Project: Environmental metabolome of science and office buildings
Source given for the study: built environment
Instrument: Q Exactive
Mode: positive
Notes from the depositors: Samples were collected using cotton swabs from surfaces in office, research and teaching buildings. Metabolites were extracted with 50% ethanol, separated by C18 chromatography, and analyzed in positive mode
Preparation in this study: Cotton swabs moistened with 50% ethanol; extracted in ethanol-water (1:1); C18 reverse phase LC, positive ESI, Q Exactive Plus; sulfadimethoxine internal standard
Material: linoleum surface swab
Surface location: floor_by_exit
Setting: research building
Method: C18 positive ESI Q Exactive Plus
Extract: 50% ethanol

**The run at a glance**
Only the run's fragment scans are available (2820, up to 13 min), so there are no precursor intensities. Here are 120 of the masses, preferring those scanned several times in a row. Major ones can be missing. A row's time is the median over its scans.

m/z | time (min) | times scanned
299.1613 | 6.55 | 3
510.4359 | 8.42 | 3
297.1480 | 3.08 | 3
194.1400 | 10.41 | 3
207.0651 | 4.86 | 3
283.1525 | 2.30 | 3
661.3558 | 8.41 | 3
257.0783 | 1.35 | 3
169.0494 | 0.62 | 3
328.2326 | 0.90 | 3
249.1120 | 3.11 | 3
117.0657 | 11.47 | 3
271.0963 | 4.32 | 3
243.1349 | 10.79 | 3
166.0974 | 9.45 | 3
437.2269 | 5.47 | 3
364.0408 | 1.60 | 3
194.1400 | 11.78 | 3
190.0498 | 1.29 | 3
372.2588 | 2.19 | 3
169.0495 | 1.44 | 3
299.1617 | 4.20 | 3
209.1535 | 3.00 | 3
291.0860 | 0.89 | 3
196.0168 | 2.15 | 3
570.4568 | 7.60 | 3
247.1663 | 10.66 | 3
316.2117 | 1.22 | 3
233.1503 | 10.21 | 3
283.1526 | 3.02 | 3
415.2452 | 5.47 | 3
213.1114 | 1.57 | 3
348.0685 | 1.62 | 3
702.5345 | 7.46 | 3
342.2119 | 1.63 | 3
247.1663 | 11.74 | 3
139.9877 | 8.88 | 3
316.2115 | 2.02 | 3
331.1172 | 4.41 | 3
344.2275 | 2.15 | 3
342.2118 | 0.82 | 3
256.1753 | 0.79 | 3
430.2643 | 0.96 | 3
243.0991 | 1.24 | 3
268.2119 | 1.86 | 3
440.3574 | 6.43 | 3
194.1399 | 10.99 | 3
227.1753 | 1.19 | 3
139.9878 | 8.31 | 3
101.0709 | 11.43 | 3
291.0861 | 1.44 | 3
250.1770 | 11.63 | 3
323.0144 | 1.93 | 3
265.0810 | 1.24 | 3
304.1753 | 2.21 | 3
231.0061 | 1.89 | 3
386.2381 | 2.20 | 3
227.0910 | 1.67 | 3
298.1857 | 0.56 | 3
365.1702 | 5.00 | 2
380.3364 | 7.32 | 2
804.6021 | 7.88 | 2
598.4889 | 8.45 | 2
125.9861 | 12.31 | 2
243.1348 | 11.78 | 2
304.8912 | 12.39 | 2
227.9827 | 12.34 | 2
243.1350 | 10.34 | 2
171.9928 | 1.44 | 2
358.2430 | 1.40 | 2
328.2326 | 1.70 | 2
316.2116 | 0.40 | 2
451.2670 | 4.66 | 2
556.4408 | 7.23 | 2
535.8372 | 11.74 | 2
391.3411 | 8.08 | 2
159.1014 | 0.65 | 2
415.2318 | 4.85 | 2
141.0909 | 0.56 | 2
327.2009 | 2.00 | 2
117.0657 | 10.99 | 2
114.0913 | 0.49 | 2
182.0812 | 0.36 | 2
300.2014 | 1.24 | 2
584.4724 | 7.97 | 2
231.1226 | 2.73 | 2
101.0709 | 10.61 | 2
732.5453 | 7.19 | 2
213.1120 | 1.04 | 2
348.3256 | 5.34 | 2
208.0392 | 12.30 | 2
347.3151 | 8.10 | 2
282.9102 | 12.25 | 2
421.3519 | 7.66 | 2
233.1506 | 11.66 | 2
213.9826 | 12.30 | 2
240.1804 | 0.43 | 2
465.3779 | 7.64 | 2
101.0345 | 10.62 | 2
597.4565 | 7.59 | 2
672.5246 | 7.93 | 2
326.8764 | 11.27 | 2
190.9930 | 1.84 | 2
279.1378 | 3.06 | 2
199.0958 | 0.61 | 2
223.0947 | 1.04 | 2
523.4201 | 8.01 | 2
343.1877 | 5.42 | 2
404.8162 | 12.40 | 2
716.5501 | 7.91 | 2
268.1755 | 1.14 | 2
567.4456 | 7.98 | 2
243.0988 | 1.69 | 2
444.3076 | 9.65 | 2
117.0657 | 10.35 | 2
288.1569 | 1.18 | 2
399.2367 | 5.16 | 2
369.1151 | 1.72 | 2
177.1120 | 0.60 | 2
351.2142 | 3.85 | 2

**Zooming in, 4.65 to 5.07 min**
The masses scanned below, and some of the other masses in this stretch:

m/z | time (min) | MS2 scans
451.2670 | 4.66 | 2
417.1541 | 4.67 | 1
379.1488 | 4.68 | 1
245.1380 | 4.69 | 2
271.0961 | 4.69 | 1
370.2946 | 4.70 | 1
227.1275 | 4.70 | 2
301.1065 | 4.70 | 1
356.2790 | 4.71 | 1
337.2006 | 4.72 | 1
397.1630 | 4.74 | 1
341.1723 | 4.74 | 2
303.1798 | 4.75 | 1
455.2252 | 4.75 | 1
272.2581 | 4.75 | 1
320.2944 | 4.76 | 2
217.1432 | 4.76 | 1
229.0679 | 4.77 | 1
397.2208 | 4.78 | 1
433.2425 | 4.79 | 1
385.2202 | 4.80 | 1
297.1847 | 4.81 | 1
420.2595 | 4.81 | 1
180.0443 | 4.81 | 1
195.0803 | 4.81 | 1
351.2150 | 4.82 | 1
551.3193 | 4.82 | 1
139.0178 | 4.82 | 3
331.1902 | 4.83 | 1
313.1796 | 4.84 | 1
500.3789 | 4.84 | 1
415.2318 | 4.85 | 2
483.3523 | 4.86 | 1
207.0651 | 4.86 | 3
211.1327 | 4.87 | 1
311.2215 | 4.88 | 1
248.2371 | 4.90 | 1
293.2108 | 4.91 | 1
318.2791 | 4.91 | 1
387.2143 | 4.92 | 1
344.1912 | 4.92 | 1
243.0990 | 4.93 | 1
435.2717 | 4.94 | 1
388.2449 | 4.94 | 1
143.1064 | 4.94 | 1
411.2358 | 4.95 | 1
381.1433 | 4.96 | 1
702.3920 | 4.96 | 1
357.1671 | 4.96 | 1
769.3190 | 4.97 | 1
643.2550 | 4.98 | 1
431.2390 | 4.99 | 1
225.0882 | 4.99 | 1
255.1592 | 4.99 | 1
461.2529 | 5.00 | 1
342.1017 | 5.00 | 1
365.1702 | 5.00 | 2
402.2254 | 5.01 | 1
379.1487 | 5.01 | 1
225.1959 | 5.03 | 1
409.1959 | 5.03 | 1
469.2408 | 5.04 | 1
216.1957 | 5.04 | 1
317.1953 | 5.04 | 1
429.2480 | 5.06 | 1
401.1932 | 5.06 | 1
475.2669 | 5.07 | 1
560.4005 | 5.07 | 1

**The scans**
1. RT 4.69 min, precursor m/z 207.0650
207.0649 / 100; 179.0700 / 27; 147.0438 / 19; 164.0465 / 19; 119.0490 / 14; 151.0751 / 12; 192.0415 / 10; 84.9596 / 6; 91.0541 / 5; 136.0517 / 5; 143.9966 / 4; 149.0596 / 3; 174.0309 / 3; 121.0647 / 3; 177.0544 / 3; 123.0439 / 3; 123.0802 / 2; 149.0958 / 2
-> Ion C11H11O4+, likely [M+H]+ of C11H10O4; structure open. (p = 0.97).
Assigned peaks:
m/z 207.0649 C11H11O4+ precursor
m/z 192.0415 C10H8O4+•
m/z 179.0700 C10H11O3+
m/z 177.0544 C10H9O3+
m/z 174.0309 C10H6O3+•
m/z 164.0465 C9H8O3+•
m/z 151.0751 C9H11O2+
m/z 149.0596 C9H9O2+
m/z 147.0438 C9H7O2+
m/z 136.0517 C8H8O2+•
m/z 123.0802 C8H11O+
m/z 123.0439 C7H7O2+
m/z 121.0647 C8H9O+
m/z 119.0490 C8H7O+
m/z 91.0541 C7H7+

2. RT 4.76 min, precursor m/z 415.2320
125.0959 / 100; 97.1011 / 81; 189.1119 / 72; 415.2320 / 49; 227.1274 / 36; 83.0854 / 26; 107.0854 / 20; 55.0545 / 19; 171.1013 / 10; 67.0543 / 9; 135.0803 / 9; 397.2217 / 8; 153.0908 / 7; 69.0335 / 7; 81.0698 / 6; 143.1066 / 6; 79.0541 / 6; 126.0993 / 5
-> The ion is C21H35O8+. (p = 0.94).
Assigned peaks:
m/z 415.2320 C21H35O8+ precursor
m/z 397.2217 C21H33O7+
m/z 227.1274 C12H19O4+
m/z 189.1119 C9H17O4+
m/z 171.1013 C9H15O3+
m/z 153.0908 C9H13O2+
m/z 143.1066 C8H15O2+
m/z 135.0803 C9H11O+
m/z 125.0959 C8H13O+
m/z 107.0854 C8H11+
m/z 97.1011 C7H13+
m/z 83.0854 C6H11+
m/z 81.0698 C6H9+
m/z 79.0541 C6H7+
m/z 69.0335 C4H5O+
m/z 67.0543 C5H7+
m/z 55.0545 C4H7+

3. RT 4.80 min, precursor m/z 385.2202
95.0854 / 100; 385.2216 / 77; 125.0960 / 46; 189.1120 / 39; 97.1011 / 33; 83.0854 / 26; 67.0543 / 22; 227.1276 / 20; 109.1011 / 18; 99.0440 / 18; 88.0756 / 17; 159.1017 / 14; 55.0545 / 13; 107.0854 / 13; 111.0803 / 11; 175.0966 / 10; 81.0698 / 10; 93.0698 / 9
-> Best ion formula, uncertain: C20H33O7+. This ion alone may not settle the call. (p = 0.71).
Assigned peaks:
m/z 385.2216 C20H33O7+ precursor
m/z 227.1276 C12H19O4+
m/z 189.1120 C9H17O4+
m/z 175.0966 C8H15O4+
m/z 159.1017 C8H15O3+
m/z 125.0960 C8H13O+
m/z 111.0803 C7H11O+
m/z 109.1011 C8H13+
m/z 107.0854 C8H11+
m/z 99.0440 C5H7O2+
m/z 97.1011 C7H13+
m/z 95.0854 C7H11+
m/z 93.0698 C7H9+
m/z 83.0854 C6H11+
m/z 81.0698 C6H9+
m/z 67.0543 C5H7+
m/z 55.0545 C4H7+

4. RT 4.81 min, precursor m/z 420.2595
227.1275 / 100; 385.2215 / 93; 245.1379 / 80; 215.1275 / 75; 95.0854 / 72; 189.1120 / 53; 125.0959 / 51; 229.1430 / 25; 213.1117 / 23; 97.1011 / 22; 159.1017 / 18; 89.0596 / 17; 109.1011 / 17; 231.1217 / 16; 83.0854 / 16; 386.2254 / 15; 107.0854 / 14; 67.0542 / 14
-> Best ion formula, uncertain: C20H38NO8+.
Assigned peaks:
m/z 385.2215 C20H33O7+
m/z 245.1379 C12H21O5+
m/z 231.1217 C11H19O5+
m/z 229.1430 C12H21O4+
m/z 227.1275 C12H19O4+
m/z 215.1275 C11H19O4+
m/z 213.1117 C11H17O4+
m/z 189.1120 C9H17O4+
m/z 159.1017 C8H15O3+
m/z 125.0959 C8H13O+
m/z 109.1011 C8H13+
m/z 107.0854 C8H11+
m/z 97.1011 C7H13+
m/z 95.0854 C7H11+
m/z 89.0596 C4H9O2+
m/z 83.0854 C6H11+
m/z 67.0542 C5H7+

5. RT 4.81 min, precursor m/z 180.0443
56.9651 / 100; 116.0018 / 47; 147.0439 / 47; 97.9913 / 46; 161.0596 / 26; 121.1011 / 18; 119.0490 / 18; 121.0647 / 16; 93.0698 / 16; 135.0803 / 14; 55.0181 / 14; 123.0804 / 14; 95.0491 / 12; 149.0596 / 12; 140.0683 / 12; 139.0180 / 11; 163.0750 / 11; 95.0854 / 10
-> By mass alone: 55.0181 C3H3O+.

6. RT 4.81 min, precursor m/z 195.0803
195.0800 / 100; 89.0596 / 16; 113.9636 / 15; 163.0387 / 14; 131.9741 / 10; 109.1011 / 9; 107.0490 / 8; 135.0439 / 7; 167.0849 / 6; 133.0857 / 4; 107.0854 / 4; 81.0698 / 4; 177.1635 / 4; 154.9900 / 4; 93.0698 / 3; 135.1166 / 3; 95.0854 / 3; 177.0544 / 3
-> Best ion formula, uncertain: C14H11O+. Possibly formed in the source.

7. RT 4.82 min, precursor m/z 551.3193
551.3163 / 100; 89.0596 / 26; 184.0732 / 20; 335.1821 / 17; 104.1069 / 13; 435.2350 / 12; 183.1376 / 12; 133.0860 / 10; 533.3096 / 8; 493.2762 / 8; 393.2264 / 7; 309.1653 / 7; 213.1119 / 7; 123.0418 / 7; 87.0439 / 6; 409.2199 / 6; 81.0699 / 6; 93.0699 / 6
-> Losses from the precursor: H2O to 533.3096. By mass alone: 133.0860 C6H13O3+, 104.1069 C5H14NO+, 93.0699 C7H9+, 89.0596 C4H9O2+, 87.0439 C4H7O2+, 81.0699 C6H9+. Often a marker: 133.0860 (polyethylene glycol unit), 104.1069 (choline), 89.0596 (polyethylene glycol unit); isomers are possible.

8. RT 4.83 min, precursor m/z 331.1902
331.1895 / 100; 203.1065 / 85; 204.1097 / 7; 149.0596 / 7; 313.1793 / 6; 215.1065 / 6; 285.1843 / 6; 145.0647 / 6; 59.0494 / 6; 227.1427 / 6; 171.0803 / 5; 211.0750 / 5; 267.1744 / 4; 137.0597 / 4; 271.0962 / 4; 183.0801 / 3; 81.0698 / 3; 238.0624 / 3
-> Tentatively 15-Hydroxy-7-oxodehydroabietic acid, CC(C)(O)c1ccc2c(c1)C(=O)CC1C(C)(C(=O)O)CCCC21C (C20H26O4, [M+H]+). (p = 0.59). Class: Prenol lipids.
Possible structures for C20H26O4 [M+H]+ (probability):
59% 15-Hydroxy-7-oxodehydroabietic acid, CC(C)(O)c1ccc2c(c1)C(=O)CC1C(C)(C(=O)O)CCCC21C
41% something else
Assigned peaks:
m/z 331.1895 C20H27O4+ precursor
m/z 313.1793 C20H25O3+
m/z 285.1843 C19H25O2+
m/z 267.1744 C19H23O+
m/z 227.1427 C16H19O+
m/z 215.1065 C14H15O2+
m/z 203.1065 C13H15O2+
m/z 171.0803 C12H11O+
m/z 149.0596 C9H9O2+
m/z 145.0647 C10H9O+
m/z 137.0597 C8H9O2+
m/z 59.0494 C3H7O+

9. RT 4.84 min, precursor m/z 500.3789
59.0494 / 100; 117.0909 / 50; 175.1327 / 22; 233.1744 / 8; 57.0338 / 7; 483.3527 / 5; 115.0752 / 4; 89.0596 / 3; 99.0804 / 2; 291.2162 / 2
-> [M+NH4]+ of C24H50O9, probably PPG (8), CC(O)COC(C)COC(C)COC(C)COC(C)COC(C)COC(C)COC(C)CO. (p = 0.72).
Possible structures for C24H50O9 [M+NH4]+ (probability):
72% PPG (8), CC(O)COC(C)COC(C)COC(C)COC(C)COC(C)COC(C)COC(C)CO
6% CC(O)COC(C)COC(C)COC(C)COCC(C)OCC(C)OCC(C)OCC(C)O
22% something else
Assigned peaks:
m/z 483.3527 C24H51O9+
m/z 233.1744 C12H25O4+
m/z 175.1327 C9H19O3+
m/z 117.0909 C6H13O2+
m/z 59.0494 C3H7O+
m/z 57.0338 C3H5O+

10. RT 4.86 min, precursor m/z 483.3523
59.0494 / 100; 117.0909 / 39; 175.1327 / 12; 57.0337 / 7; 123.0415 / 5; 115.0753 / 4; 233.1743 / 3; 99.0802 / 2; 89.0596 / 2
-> Appears at about the same time as scan 9, and together they fit one molecule, C24H50O9, as [M+NH4]+ there and [M+H]+ here. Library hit: PPG (8); C24H50O9; [M+H]+; CC(O)COC(C)COC(C)COC(C)COC(C)COC(C)COC(C)COC(C)CO.
Assigned peaks:
m/z 233.1743 C12H25O4+
m/z 175.1327 C9H19O3+
m/z 117.0909 C6H13O2+
m/z 115.0753 C6H11O2+
m/z 99.0802 C6H11O+
m/z 59.0494 C3H7O+
m/z 57.0337 C3H5O+

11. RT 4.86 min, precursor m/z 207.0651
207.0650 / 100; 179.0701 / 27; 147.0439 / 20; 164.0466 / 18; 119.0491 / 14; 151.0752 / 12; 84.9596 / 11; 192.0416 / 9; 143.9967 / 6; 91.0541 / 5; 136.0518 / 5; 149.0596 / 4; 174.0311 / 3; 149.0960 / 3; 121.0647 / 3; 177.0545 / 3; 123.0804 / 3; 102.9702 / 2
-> The ion is C11H11O4+. (p = 1.00).
Assigned peaks:
m/z 207.0650 C11H11O4+ precursor
m/z 192.0416 C10H8O4+•
m/z 179.0701 C10H11O3+
m/z 177.0545 C10H9O3+
m/z 174.0311 C10H6O3+•
m/z 164.0466 C9H8O3+•
m/z 151.0752 C9H11O2+
m/z 149.0596 C9H9O2+
m/z 147.0439 C9H7O2+
m/z 136.0518 C8H8O2+•
m/z 123.0804 C8H11O+
m/z 121.0647 C8H9O+
m/z 119.0491 C8H7O+
m/z 91.0541 C7H7+

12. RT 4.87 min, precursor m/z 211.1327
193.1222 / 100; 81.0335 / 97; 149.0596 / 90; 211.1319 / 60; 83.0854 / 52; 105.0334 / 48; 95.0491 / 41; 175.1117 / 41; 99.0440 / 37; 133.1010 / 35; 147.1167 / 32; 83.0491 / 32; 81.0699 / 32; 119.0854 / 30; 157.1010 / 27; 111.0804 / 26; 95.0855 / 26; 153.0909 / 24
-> The ion is C12H19O3+. (p = 1.00).
Assigned peaks:
m/z 211.1319 C12H19O3+ precursor
m/z 193.1222 C12H17O2+
m/z 175.1117 C12H15O+
m/z 157.1010 C12H13+
m/z 153.0909 C9H13O2+
m/z 149.0596 C9H9O2+
m/z 147.1167 C11H15+
m/z 133.1010 C10H13+
m/z 119.0854 C9H11+
m/z 111.0804 C7H11O+
m/z 105.0334 C7H5O+
m/z 99.0440 C5H7O2+
m/z 95.0855 C7H11+
m/z 95.0491 C6H7O+
m/z 83.0854 C6H11+
m/z 83.0491 C5H7O+
m/z 81.0699 C6H9+
m/z 81.0335 C5H5O+

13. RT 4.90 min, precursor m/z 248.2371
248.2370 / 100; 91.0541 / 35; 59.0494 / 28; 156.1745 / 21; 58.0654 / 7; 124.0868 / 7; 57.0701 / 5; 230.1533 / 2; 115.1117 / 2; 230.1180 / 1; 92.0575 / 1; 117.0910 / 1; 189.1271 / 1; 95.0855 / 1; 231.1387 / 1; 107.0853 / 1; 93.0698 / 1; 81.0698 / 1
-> [M]+ of C17H30N, probably Benzyl-dimethyl-octylammonium, CCCCCCCC[N+](C)(C)Cc1ccccc1. (p = 0.77). Class: Benzene and substituted derivatives.
Possible structures for C17H30N [M]+ (probability):
77% Benzyl-dimethyl-octylammonium, CCCCCCCC[N+](C)(C)Cc1ccccc1
23% something else
Assigned peaks:
m/z 248.2370 C17H30N+ precursor
m/z 156.1745 C10H22N+
m/z 91.0541 C7H7+ benzyl/tropylium
m/z 58.0654 C3H8N+ dimethyliminium
m/z 57.0701 C4H9+ (piece *CCCC)

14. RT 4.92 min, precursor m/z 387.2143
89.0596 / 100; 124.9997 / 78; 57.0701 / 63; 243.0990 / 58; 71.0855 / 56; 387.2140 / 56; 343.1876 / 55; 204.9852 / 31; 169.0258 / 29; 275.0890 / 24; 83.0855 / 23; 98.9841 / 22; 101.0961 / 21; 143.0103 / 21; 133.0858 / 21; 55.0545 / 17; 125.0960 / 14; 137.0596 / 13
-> Best ion formula, uncertain: C16H36O8P+. A better scan would help confirm this. (p = 0.70).
Possible structures for C16H35O8P [M+H]+ (probability):
22% bis[2-(2-butoxyethoxy)ethyl] hydrogen phosphate, CCCCOCCOCCOP(=O)(O)OCCOCCOCCCC
78% something else
Assigned peaks:
m/z 387.2140 C16H36O8P+ precursor
m/z 343.1876 C14H32O7P+
m/z 275.0890 C8H20O8P+
m/z 243.0990 C8H20O6P+
m/z 169.0258 C4H10O5P+
m/z 143.0103 C2H8O5P+
m/z 137.0596 C8H9O2+
m/z 133.0858 C6H13O3+
m/z 125.0960 C8H13O+
m/z 124.9997 C2H6O4P+
m/z 101.0961 C6H13O+
m/z 98.9841 H4O4P+
m/z 89.0596 C4H9O2+
m/z 83.0855 C6H11+
m/z 71.0855 C5H11+
m/z 57.0701 C4H9+
m/z 55.0545 C4H7+

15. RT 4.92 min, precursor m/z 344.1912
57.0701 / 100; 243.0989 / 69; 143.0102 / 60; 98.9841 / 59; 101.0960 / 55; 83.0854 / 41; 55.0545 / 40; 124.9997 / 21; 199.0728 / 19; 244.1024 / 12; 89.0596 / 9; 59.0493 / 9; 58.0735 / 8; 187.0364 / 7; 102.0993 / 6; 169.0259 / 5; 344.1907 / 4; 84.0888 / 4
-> Ion C14H32O7P+, likely [M+H]+ of C14H31O7P; structure open. What was isolated is the M+1 isotope of that ion. (p = 0.71)

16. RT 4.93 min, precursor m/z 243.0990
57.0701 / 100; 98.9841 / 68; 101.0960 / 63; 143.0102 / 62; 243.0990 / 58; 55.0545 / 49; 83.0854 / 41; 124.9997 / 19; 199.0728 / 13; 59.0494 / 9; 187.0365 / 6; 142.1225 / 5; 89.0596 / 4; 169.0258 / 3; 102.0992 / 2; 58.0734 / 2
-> [M+H]+ of C8H19O6P, probably 2-butoxyethyl 2-hydroxyethyl hydrogen phosphate, CCCCOCCOP(=O)(O)OCCO. (p = 0.70). Class: Organic phosphoric acids and derivatives.
Possible structures for C8H19O6P [M+H]+ (probability):
70% 2-butoxyethyl 2-hydroxyethyl hydrogen phosphate, CCCCOCCOP(=O)(O)OCCO
5% 2-(2-butoxyethoxy)ethyl dihydrogen phosphate, CCCCOCCOCCOP(=O)(O)O
25% something else
Assigned peaks:
m/z 243.0990 C8H20O6P+ precursor
m/z 199.0728 C6H16O5P+
m/z 187.0365 C4H12O6P+ (piece *OCCOP(=O)(O)OCCO)
m/z 143.0102 C2H8O5P+
m/z 124.9997 C2H6O4P+
m/z 101.0960 C6H13O+ (piece *CCOCCCC)
m/z 98.9841 H4O4P+
m/z 83.0854 C6H11+
m/z 59.0494 C3H7O+
m/z 57.0701 C4H9+ (piece *CCCC)
m/z 55.0545 C4H7+

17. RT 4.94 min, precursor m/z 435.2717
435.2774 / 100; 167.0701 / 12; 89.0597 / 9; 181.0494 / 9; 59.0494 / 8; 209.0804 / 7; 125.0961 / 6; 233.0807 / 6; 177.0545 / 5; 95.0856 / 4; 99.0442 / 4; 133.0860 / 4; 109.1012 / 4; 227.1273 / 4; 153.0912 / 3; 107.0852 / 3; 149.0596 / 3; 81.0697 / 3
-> Formula candidates: C23H40NaO6+ 0.47. By mass alone: 153.0912 C9H13O2+, 133.0860 C6H13O3+, 125.0961 C8H13O+, 109.1012 C8H13+, 107.0852 C8H11+, 99.0442 C5H7O2+, 95.0856 C7H11+, 89.0597 C4H9O2+, 81.0697 C6H9+, 59.0494 C3H7O+. Often a marker: 133.0860 (polyethylene glycol unit), 89.0597 (polyethylene glycol unit); isomers are possible.

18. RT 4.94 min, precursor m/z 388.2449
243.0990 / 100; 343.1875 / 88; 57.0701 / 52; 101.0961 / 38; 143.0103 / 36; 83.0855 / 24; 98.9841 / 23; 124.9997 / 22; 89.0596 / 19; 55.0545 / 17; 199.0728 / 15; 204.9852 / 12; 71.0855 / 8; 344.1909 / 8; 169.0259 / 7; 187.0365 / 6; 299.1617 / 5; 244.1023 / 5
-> Ion C16H39NO7P+, likely [M+NH4]+ of C16H35O7P; structure open. (p = 0.77).
Assigned peaks:
m/z 343.1875 C14H32O7P+
m/z 299.1617 C12H28O6P+
m/z 243.0990 C8H20O6P+
m/z 199.0728 C6H16O5P+
m/z 187.0365 C4H12O6P+
m/z 169.0259 C4H10O5P+
m/z 143.0103 C2H8O5P+
m/z 124.9997 C2H6O4P+
m/z 101.0961 C6H13O+
m/z 98.9841 H4O4P+
m/z 89.0596 C4H9O2+
m/z 83.0855 C6H11+
m/z 71.0855 C5H11+
m/z 57.0701 C4H9+
m/z 55.0545 C4H7+

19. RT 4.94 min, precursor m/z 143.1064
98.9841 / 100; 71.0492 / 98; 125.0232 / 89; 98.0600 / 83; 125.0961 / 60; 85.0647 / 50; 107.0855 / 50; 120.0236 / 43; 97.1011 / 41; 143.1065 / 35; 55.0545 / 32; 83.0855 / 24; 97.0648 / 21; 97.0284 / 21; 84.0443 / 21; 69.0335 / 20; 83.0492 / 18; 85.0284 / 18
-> Losses from the precursor: H2O to 125.0961, 2 H2O to 107.0855, CH2O2 to 97.1011, C2H4O2 to 83.0855. By mass alone: 125.0961 C8H13O+, 98.0600 C5H8NO+, 97.1011 C7H13+, 97.0648 C6H9O+, 85.0647 C5H9O+, 85.0284 C4H5O2+, 84.0443 C4H6NO+, 83.0855 C6H11+, 83.0492 C5H7O+, 71.0492 C4H7O+, 69.0335 C4H5O+, 55.0545 C4H7+. Often a marker: 84.0443 (glutamate or glutamine fragment); isomers are possible.

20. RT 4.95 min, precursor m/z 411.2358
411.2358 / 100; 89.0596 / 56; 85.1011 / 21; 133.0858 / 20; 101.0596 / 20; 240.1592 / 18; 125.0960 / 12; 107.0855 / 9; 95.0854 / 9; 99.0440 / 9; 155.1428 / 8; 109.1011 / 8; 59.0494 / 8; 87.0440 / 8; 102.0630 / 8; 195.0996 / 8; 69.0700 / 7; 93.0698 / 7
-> Formula candidates: C22H35O7+ 0.09. By mass alone: 155.1428 C10H19O+, 133.0858 C6H13O3+, 125.0960 C8H13O+, 109.1011 C8H13+, 107.0855 C8H11+, 101.0596 C5H9O2+, 99.0440 C5H7O2+, 95.0854 C7H11+, 93.0698 C7H9+, 89.0596 C4H9O2+, 87.0440 C4H7O2+, 85.1011 C6H13+, 69.0700 C5H9+, 59.0494 C3H7O+. Often a marker: 133.0858 (polyethylene glycol unit), 89.0596 (polyethylene glycol unit); isomers are possible.

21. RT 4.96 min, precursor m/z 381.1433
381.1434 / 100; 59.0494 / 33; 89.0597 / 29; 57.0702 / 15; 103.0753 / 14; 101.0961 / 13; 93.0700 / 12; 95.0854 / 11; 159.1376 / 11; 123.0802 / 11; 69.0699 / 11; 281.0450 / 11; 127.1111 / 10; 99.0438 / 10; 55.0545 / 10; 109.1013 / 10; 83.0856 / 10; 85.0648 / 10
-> Formula candidates: C21H21N2O5+ 0.16. By mass alone: 159.1376 C9H19O2+, 123.0802 C8H11O+, 109.1013 C8H13+, 103.0753 C5H11O2+, 101.0961 C6H13O+, 99.0438 C5H7O2+, 95.0854 C7H11+, 93.0700 C7H9+, 89.0597 C4H9O2+, 85.0648 C5H9O+, 83.0856 C6H11+, 69.0699 C5H9+, 59.0494 C3H7O+, 57.0702 C4H9+, 55.0545 C4H7+. Often a marker: 89.0597 (polyethylene glycol unit); isomers are possible.

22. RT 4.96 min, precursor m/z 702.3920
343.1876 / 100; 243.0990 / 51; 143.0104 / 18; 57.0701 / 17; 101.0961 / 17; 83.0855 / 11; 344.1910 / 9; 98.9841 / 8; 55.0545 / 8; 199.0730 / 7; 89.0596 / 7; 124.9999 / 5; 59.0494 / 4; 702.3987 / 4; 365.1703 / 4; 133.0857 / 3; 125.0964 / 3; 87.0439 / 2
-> Best ion formula, uncertain: C28H66NO14P2+. This ion alone may not settle the call. (p = 0.54).
Assigned peaks:
m/z 702.3987 C28H66NO14P2+ precursor
m/z 343.1876 C14H32O7P+
m/z 243.0990 C8H20O6P+
m/z 199.0730 C6H16O5P+
m/z 143.0104 C2H8O5P+
m/z 124.9999 C2H6O4P+
m/z 101.0961 C6H13O+
m/z 98.9841 H4O4P+
m/z 89.0596 C4H9O2+
m/z 83.0855 C6H11+
m/z 59.0494 C3H7O+
m/z 57.0701 C4H9+
m/z 55.0545 C4H7+

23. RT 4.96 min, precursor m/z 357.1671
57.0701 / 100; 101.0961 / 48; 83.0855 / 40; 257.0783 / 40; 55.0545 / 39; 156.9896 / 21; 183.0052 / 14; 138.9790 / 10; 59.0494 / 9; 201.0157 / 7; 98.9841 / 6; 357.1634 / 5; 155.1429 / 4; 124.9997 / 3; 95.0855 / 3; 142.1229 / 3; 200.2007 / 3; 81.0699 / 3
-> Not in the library, but it fragments like Bis(2-butoxyethyl) hydrogen phosphate (CCCCOCCOP(=O)(O)OCCOCCCC) offset by +58.0055 = +C2H2O2. (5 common, 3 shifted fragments) Formula C14H29O8P, [M+H]+. The formula is firmer than the structure.
Assigned peaks:
m/z 357.1634 C14H30O8P+ precursor
m/z 257.0783 C8H18O7P+
m/z 201.0157 C4H10O7P+
m/z 156.9896 C2H6O6P+
m/z 101.0961 C6H13O+
m/z 98.9841 H4O4P+
m/z 83.0855 C6H11+
m/z 59.0494 C3H7O+
m/z 57.0701 C4H9+
m/z 55.0545 C4H7+

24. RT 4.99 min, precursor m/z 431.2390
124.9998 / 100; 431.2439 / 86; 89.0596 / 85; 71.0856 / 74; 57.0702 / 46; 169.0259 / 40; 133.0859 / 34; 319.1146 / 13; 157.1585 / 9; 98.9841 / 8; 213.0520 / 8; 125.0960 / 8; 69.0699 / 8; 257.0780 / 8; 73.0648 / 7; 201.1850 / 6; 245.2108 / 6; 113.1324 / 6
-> Formula candidates: C23H36NaO6+ 0.11. By mass alone: 157.1585 C10H21O+, 133.0859 C6H13O3+, 125.0960 C8H13O+, 113.1324 C8H17+, 89.0596 C4H9O2+, 73.0648 C4H9O+, 71.0856 C5H11+, 69.0699 C5H9+, 57.0702 C4H9+. Often a marker: 133.0859 (polyethylene glycol unit), 89.0596 (polyethylene glycol unit); isomers are possible.

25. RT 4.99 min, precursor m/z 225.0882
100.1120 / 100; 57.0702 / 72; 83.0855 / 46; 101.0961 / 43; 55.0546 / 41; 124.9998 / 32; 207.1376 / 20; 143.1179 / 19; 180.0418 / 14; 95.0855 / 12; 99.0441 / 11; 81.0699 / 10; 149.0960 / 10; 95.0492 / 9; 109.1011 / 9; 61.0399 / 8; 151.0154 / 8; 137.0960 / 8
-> By mass alone: 149.0960 C10H13O+, 137.0960 C9H13O+, 101.0961 C6H13O+, 99.0441 C5H7O2+, 95.0855 C7H11+, 95.0492 C6H7O+, 83.0855 C6H11+, 81.0699 C6H9+, 57.0702 C4H9+, 55.0546 C4H7+.

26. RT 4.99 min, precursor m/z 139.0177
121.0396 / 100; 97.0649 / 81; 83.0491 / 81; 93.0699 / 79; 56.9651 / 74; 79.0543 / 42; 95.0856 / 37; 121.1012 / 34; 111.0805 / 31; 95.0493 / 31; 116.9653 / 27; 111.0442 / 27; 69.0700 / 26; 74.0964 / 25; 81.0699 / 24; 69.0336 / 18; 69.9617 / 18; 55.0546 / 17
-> By mass alone: 55.0546 C4H7+.

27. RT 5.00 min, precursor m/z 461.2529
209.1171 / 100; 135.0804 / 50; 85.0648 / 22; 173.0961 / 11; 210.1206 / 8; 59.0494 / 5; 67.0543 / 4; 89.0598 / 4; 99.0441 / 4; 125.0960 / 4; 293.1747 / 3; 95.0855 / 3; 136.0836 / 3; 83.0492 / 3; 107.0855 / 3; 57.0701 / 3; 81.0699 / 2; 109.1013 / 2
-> Best ion formula, uncertain: C26H37O7+. (p = 0.77).
Assigned peaks:
m/z 209.1171 C12H17O3+
m/z 173.0961 C12H13O+
m/z 135.0804 C9H11O+
m/z 99.0441 C5H7O2+
m/z 85.0648 C5H9O+
m/z 67.0543 C5H7+
m/z 59.0494 C3H7O+

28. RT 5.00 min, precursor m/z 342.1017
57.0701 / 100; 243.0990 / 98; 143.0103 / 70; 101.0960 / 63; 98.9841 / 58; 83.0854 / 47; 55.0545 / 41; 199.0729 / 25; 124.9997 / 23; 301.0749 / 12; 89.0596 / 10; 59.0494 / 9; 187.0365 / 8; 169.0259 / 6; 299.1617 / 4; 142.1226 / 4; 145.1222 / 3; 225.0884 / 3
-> By mass alone: 101.0960 C6H13O+, 89.0596 C4H9O2+, 83.0854 C6H11+, 59.0494 C3H7O+, 57.0701 C4H9+, 55.0545 C4H7+.

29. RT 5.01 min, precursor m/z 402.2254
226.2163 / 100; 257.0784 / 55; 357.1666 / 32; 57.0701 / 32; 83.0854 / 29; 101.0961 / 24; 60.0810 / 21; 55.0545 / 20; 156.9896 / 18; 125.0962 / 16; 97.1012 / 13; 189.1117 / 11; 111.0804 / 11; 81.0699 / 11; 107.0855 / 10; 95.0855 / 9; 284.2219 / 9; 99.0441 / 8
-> Losses from the precursor: C2H7N to 357.1666. By mass alone: 125.0962 C8H13O+, 111.0804 C7H11O+, 107.0855 C8H11+, 101.0961 C6H13O+, 99.0441 C5H7O2+, 97.1012 C7H13+, 95.0855 C7H11+, 83.0854 C6H11+, 81.0699 C6H9+, 60.0810 C3H10N+, 57.0701 C4H9+, 55.0545 C4H7+.

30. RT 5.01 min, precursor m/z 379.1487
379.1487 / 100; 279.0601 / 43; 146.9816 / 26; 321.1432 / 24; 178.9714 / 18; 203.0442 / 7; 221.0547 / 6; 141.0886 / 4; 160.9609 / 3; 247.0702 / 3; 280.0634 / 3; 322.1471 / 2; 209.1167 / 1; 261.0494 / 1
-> Appears at about the same time as scan 23, and together they fit one molecule, C14H29O8P, as [M+H]+ there and [M+Na]+ here. That would make the ion C14H29NaO8P+.
Possible structures for C14H29O8P [M+Na]+ (probability):
15% CCCCOCCOP(=O)(OCCOCCCC)OCC(=O)O (in silico)
3% 2-bis(hexylperoxy)phosphoryloxyacetic acid, CCCCCCOOP(=O)(OCC(=O)O)OOCCCCCC
82% something else
Assigned peaks:
m/z 379.1487 C14H29NaO8P+ precursor
m/z 321.1432 C12H27NaO6P+
m/z 279.0601 C8H17NaO7P+
m/z 247.0702 C8H17NaO5P+
m/z 221.0547 C6H15NaO5P+
m/z 203.0442 C6H13NaO4P+
m/z 178.9714 C2H5NaO6P+
m/z 160.9609 C2H3NaO5P+
m/z 146.9816 C2H5NaO4P+
m/z 141.0886 C6H14NaO2+

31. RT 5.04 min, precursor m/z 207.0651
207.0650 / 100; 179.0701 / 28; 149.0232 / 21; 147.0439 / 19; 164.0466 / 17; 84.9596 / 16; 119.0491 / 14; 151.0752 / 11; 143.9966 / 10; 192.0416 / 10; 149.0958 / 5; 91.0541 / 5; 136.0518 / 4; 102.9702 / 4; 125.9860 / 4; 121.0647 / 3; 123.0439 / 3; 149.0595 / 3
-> The ion is C11H11O4+. (p = 1.00).
Assigned peaks:
m/z 207.0650 C11H11O4+ precursor
m/z 192.0416 C10H8O4+•
m/z 179.0701 C10H11O3+
m/z 164.0466 C9H8O3+•
m/z 151.0752 C9H11O2+
m/z 149.0595 C9H9O2+
m/z 149.0232 C8H5O3+
m/z 147.0439 C9H7O2+
m/z 136.0518 C8H8O2+•
m/z 123.0439 C7H7O2+
m/z 121.0647 C8H9O+
m/z 119.0491 C8H7O+
m/z 91.0541 C7H7+

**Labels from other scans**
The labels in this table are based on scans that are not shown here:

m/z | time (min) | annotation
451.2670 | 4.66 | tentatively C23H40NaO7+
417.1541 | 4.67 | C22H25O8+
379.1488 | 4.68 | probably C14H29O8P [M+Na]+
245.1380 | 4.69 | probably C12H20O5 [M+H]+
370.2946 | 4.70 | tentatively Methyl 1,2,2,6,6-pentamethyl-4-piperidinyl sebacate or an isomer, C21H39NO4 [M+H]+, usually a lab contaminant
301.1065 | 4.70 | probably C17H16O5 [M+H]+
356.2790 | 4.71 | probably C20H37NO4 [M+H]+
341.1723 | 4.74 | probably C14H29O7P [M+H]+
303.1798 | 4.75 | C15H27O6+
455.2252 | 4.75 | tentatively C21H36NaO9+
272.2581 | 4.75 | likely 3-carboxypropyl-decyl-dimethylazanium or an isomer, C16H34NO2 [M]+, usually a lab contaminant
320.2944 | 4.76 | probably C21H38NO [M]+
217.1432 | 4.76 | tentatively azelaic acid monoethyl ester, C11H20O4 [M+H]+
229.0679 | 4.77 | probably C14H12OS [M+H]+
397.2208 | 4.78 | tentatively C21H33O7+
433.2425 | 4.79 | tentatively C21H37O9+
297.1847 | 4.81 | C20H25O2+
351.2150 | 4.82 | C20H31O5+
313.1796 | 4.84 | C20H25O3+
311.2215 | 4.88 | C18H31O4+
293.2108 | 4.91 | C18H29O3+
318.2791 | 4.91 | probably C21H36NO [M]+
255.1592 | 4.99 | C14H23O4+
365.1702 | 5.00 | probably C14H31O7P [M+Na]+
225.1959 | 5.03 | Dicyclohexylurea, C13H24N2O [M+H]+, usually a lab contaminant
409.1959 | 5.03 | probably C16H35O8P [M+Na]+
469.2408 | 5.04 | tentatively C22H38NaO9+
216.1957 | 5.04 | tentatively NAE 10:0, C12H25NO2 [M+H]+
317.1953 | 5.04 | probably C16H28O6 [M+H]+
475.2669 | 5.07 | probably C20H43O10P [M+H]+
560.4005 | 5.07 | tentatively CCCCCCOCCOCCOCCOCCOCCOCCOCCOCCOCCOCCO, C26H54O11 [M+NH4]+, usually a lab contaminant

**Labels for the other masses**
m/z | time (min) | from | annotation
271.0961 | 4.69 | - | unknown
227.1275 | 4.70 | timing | probably [M+H-H2O]+ of the molecule that gives 245.1380 (C12H20O5)
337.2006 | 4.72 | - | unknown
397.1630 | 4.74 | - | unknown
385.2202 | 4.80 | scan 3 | tentatively C20H33O7+
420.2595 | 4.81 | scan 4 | tentatively C20H38NO8+
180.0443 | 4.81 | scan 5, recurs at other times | unknown (perhaps background, or a peak's tail)
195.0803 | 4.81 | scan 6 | tentatively C14H11O+
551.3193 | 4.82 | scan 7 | unknown
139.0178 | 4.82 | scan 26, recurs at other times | unknown (perhaps background, or a peak's tail)
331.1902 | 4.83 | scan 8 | tentatively 15-Hydroxy-7-oxodehydroabietic acid, C20H26O4 [M+H]+
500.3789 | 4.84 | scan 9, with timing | probably [M+NH4]+ of the molecule that gives 483.3523 (putatively PPG (8)), usually a lab contaminant
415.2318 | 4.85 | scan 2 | C21H35O8+
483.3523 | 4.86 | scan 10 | putatively PPG (8), C24H50O9 [M+H]+, usually a lab contaminant
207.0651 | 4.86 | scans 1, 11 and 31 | probably C11H10O4 [M+H]+
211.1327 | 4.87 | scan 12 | C12H19O3+
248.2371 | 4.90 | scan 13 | likely Benzyl-dimethyl-octylammonium, C17H30N [M]+, usually a lab contaminant
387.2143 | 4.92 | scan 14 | tentatively C16H36O8P+
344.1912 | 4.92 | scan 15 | perhaps an isotope peak of C14H32O7P+
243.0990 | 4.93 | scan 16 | likely 2-butoxyethyl 2-hydroxyethyl hydrogen phosphate, C8H19O6P [M+H]+, usually a lab contaminant
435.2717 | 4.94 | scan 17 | unknown
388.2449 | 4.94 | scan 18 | probably C16H35O7P [M+NH4]+
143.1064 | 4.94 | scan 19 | unknown
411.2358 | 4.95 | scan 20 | unknown
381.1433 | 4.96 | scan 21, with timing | probably [M+K]+ of the molecule that gives 365.1702 (C14H31O7P)
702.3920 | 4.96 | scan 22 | tentatively C28H66NO14P2+
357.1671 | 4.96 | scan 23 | probably C14H29O8P [M+H]+
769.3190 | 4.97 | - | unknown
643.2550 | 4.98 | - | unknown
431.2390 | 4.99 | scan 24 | unknown
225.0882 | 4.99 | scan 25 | unknown
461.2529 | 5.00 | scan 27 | tentatively C26H37O7+
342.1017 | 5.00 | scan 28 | unknown
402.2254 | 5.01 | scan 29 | unknown
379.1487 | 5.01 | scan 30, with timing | probably [M+Na]+ of the molecule that gives 357.1671 (C14H29O8P)
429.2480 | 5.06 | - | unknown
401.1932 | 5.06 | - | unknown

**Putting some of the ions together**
- At 4.69 min, 2 masses probably come from one molecule, C12H20O5: 245.1380 [M+H]+ and 227.1275 [M+H-H2O]+.
- At 4.86 min, 2 masses probably come from one molecule, putatively PPG (8) (C24H50O9), usually a lab contaminant: 483.3523 [M+H]+ and 500.3789 [M+NH4]+.
- At 4.96 min, 2 masses probably come from one molecule, C14H29O8P: 357.1671 [M+H]+ and 379.1487 [M+Na]+.
- At 5.00 min, 2 masses probably come from one molecule, C14H31O7P: 365.1702 [M+Na]+ and 381.1433 [M+K]+.